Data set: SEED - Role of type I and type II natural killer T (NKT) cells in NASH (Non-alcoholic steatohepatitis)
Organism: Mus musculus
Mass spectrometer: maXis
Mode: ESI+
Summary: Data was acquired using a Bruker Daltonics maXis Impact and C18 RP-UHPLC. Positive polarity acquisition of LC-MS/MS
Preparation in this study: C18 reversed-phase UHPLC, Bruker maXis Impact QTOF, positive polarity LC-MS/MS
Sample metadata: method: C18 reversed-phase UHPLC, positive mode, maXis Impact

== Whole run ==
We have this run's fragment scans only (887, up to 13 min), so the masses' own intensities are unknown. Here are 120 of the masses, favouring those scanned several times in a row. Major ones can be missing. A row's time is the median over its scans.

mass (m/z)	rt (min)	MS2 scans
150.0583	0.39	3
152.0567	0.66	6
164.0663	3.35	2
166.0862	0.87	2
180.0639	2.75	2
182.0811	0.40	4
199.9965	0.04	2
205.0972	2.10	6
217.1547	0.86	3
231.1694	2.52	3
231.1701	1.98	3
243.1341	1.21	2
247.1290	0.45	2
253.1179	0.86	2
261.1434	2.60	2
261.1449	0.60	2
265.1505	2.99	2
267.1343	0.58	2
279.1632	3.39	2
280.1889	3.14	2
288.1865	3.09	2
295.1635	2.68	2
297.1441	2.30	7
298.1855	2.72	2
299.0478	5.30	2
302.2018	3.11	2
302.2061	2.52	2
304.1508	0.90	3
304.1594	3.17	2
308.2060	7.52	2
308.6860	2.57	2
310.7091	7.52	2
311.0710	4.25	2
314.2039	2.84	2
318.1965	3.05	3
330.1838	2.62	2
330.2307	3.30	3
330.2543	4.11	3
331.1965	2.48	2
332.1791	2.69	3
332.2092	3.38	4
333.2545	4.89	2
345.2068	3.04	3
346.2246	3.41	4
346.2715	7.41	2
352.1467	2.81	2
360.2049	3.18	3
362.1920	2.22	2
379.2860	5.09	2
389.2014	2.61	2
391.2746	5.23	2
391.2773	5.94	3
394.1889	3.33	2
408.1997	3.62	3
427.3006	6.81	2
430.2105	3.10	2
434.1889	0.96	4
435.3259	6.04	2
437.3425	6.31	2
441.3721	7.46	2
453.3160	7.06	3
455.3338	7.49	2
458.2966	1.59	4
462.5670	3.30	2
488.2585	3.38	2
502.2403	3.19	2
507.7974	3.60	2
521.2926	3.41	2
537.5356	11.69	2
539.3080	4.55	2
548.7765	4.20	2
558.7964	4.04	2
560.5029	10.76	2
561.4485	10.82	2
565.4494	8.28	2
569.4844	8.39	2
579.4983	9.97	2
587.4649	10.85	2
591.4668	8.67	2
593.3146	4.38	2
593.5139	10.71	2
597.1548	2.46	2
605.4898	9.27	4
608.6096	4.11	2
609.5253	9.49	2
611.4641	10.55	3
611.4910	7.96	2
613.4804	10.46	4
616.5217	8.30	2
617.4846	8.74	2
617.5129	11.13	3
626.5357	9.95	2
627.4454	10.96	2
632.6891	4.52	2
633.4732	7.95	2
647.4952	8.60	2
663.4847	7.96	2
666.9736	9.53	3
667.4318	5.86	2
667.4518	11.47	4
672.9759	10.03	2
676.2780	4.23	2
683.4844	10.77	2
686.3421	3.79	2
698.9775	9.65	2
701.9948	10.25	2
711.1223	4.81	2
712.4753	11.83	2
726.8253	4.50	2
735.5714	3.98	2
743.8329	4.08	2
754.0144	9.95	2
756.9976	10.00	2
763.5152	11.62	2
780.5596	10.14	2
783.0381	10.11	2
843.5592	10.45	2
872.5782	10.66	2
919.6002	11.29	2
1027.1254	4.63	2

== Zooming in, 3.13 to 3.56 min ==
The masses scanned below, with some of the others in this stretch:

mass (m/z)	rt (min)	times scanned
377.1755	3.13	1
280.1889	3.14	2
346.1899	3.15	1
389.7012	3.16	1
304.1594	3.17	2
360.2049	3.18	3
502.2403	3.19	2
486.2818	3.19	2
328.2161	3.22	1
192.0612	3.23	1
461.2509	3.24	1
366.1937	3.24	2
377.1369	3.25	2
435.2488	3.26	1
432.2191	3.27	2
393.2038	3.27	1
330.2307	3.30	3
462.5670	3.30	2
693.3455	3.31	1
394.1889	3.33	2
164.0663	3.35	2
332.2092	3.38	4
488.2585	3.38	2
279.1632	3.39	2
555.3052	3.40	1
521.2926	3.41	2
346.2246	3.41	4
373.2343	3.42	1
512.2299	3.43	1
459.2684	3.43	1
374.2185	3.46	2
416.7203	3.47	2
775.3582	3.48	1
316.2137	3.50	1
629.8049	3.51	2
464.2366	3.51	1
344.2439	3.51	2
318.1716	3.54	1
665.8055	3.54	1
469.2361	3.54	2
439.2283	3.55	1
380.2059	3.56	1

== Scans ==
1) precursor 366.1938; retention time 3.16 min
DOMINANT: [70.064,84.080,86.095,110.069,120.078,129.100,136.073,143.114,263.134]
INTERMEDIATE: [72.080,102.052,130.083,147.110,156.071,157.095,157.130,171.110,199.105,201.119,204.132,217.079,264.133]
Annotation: Tentative composition C19H28NO6+. This spectrum alone may not be enough to confirm it. Estimated probability 0.53.
Peak formulas, by exact mass: m/z 86.095 C5H12N+; m/z 84.080 C5H10N+; m/z 72.080 C4H10N+; m/z 70.064 C4H8N+
Structure candidates for C19H27NO6 [M+H]+, most likely first: Harzianic acid, CCCC=CC=CC(O)=C1C(=O)C(CC(O)(C(=O)O)C(C)C)N(C)C1=O 20%; not listed 80%

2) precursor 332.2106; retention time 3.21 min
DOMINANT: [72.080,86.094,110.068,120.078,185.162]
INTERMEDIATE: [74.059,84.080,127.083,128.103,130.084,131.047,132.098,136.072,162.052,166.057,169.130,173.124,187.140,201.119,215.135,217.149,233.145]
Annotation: Small ions: 84.080 C5H10N+, 74.059 C3H8NO+, 72.080 C4H10N+.

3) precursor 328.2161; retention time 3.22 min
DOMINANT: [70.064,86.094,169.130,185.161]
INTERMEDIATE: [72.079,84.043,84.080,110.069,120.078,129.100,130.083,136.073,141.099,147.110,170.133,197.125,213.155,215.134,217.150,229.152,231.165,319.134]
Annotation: Small ions: 84.080 C5H10N+, 72.079 C4H10N+, 70.064 C4H8N+. Possible markers: 70.064 (proline immonium).

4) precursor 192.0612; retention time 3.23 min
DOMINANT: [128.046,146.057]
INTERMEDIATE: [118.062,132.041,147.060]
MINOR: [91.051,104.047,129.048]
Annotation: Losses from the precursor: CH2O2 to 146.057, C2H4O2 to 132.041, CH2O2 + H2O to 128.046.

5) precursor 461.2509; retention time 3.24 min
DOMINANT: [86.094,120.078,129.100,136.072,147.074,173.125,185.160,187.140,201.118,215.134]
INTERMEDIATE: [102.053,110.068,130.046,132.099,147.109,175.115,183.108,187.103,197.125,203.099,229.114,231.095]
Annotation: Tentative composition C20H34N6NaO5+. This ion alone may not settle the call. Estimated probability 0.74.
Peak formulas, by exact mass: m/z 203.099 C6H16N2NaO4+; m/z 183.108 C4H15N4O4+; m/z 130.046 C3H9NNaO3+; m/z 110.068 C3H9N3Na+

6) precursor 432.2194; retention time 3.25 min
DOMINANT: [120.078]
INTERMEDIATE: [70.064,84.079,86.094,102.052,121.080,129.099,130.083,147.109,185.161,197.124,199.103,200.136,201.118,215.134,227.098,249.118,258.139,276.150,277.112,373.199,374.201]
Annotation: Small ions: 84.079 C5H10N+, 70.064 C4H8N+.

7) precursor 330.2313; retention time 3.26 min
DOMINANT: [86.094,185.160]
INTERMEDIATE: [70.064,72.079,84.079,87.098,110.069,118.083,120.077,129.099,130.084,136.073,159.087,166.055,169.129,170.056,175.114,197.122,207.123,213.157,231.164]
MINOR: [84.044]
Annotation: Small ions: 72.079 C4H10N+, 70.064 C4H8N+. Possible markers: 70.064 (proline immonium).

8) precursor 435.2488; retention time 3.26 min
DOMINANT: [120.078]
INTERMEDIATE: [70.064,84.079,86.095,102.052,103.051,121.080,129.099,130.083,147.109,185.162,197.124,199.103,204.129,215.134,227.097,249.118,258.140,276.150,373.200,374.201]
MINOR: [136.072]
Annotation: Small ions: 84.079 C5H10N+, 70.064 C4H8N+.

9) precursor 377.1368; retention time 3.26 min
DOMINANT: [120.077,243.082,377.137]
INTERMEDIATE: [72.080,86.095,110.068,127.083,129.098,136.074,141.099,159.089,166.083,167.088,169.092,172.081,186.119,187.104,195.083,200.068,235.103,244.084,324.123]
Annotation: Small ions: 86.095 C5H12N+, 72.080 C4H10N+. Possible markers: 86.095 (leucine or isoleucine immonium).

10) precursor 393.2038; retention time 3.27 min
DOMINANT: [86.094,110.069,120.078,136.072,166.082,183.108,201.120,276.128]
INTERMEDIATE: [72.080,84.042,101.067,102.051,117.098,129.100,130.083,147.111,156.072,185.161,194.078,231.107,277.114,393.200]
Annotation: Small ions: 72.080 C4H10N+.

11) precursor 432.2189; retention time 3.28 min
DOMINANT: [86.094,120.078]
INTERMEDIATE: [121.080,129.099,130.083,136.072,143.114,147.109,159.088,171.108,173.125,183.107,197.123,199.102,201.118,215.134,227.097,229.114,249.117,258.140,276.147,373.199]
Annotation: No confident match or formula.

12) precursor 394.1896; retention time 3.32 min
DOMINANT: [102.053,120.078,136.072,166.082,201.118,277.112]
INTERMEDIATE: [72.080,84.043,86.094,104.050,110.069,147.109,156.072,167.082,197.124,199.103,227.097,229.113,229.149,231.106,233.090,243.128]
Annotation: Small ions: 104.050 C7H6N+, 72.080 C4H10N+.

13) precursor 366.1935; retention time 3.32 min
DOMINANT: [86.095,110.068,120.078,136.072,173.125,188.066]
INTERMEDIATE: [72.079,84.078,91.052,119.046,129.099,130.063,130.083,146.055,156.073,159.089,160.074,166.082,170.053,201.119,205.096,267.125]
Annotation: Small ions: 86.095 C5H12N+, 72.079 C4H10N+. Possible markers: 86.095 (leucine or isoleucine immonium).

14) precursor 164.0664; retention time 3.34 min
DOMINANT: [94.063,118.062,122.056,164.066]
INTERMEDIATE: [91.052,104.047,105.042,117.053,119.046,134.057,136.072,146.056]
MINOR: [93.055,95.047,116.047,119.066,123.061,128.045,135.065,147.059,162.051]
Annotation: Precursor ion composition C4H10N3O4+; no structure assigned.
Peak formulas, by exact mass: m/z 164.066 C4H10N3O4+ precursor; m/z 146.056 C4H8N3O3+ loss of H2O; m/z 136.072 C3H10N3O3+ loss of CO; m/z 134.057 C3H8N3O3+ loss of CH2O; m/z 128.045 C4H6N3O2+ loss of 2 H2O; m/z 119.046 C3H7N2O3+ loss of CH3NO; m/z 118.062 C3H8N3O2+ loss of CH2O2; m/z 116.047 C3H6N3O2+ loss of CH4O2; m/z 91.052 C2H7N2O2+ loss of C2H3NO2

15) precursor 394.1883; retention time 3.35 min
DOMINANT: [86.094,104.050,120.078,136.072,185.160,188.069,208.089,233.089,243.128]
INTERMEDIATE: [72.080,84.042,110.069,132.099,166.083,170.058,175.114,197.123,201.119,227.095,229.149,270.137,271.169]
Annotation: Small ions: 104.050 C7H6N+, 72.080 C4H10N+.

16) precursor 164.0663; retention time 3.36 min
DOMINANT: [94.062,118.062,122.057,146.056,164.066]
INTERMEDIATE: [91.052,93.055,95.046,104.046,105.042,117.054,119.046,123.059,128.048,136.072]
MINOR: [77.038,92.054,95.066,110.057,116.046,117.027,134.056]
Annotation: Tentative formulas, best first: C4H10N3O4+ 0.42. Losses from the precursor: H2O to 146.056, C2H2O to 122.057, CH2O2 to 118.062, C2H4O2 to 104.046. Small ions: 117.054 C5H9O3+.

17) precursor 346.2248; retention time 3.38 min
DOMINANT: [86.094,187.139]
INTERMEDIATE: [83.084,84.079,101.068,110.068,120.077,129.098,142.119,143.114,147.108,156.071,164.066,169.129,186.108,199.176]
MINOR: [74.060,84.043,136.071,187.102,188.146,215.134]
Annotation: Small ions: 84.079 C5H10N+, 83.084 C6H11+.

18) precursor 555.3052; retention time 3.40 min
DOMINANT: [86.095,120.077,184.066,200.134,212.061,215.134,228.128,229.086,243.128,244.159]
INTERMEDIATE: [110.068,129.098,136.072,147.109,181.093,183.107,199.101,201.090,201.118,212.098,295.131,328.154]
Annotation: Small ions: 86.095 C5H12N+. Possible markers: 86.095 (leucine or isoleucine immonium).

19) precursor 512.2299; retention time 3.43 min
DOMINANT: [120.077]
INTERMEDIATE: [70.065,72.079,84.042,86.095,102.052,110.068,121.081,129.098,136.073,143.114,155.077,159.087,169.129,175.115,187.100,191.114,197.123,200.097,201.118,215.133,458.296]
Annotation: Small ions: 86.095 C5H12N+, 72.079 C4H10N+, 70.065 C4H8N+. Possible markers: 86.095 (leucine or isoleucine immonium).

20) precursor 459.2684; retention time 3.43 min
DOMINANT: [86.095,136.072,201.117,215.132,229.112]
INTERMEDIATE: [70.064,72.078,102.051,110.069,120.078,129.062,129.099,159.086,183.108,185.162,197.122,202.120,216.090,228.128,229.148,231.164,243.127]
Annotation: Small ions: 86.095 C5H12N+, 70.064 C4H8N+. Possible markers: 86.095 (leucine or isoleucine immonium).

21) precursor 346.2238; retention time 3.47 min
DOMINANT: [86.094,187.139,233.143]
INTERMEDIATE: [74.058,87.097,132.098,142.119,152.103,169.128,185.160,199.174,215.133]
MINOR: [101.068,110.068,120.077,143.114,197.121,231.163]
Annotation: Tentative composition C17H32NO6+. This spectrum alone may not be enough to confirm it. Much of the strong signal is not assigned to this ion.

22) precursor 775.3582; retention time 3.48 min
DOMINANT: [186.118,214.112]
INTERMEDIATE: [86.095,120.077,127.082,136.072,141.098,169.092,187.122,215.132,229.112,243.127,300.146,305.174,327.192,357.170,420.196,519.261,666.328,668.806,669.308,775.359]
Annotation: Small ions: 86.095 C5H12N+.

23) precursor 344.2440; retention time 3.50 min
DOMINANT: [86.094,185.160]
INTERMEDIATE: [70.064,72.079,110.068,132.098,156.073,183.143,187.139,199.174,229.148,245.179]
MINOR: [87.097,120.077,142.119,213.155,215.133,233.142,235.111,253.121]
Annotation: Tentative composition C18H34NO5+. This spectrum alone may not be enough to confirm it. Much of the strong signal is not assigned to this ion.

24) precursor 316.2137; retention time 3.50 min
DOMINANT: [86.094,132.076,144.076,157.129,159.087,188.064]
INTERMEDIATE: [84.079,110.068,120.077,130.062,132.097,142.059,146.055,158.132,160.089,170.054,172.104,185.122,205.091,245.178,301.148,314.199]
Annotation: Tentative composition C16H30NO5+. A better scan would help confirm this. Much of the strong signal is not assigned to this ion.

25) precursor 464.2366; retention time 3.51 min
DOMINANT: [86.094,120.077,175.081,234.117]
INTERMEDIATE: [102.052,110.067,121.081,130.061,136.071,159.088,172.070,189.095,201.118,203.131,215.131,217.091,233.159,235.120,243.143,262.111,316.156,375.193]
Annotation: Tentative composition C21H35N3NaO7+. This ion alone may not settle the call. Estimated probability 0.80.
Peak formulas, by exact mass: m/z 375.193 C20H27N2O5+; m/z 316.156 C18H22NO4+; m/z 159.088 C8H12N2Na+; m/z 110.067 C3H9N3Na+

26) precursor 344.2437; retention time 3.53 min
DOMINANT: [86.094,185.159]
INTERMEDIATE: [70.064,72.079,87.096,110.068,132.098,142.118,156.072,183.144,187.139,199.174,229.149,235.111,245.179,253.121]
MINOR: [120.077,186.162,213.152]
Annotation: Tentative composition C18H34NO5+. This spectrum alone may not be enough to confirm it. Much of the strong signal is not assigned to this ion.

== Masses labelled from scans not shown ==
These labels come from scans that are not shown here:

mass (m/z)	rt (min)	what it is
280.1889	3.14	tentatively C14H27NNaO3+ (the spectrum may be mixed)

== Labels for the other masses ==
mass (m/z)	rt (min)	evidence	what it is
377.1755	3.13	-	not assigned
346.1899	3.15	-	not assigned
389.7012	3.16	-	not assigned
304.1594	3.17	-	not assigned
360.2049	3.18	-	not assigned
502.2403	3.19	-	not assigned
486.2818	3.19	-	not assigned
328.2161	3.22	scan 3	not assigned
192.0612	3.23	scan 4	not assigned
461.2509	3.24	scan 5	tentatively C20H34N6NaO5+
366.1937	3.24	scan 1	tentatively C19H28NO6+
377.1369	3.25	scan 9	not assigned
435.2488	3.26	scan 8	not assigned
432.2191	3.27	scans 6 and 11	not assigned
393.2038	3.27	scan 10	not assigned
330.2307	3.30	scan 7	not assigned
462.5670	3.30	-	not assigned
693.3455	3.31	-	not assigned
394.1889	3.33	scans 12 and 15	not assigned
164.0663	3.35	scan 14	C4H10N3O4+
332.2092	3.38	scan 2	not assigned
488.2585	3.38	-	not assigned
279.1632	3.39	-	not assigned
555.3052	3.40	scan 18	not assigned
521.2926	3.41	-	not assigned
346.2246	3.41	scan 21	tentatively C17H32NO6+ (the spectrum may be mixed)
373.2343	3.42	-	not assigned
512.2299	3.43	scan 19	not assigned
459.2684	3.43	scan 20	not assigned
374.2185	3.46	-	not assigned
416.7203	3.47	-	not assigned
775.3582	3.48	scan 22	not assigned
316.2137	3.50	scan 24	tentatively C16H30NO5+ (the spectrum may be mixed)
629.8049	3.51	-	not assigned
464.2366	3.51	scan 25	tentatively C21H35N3NaO7+
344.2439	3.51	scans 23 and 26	tentatively C18H34NO5+ (the spectrum may be mixed)
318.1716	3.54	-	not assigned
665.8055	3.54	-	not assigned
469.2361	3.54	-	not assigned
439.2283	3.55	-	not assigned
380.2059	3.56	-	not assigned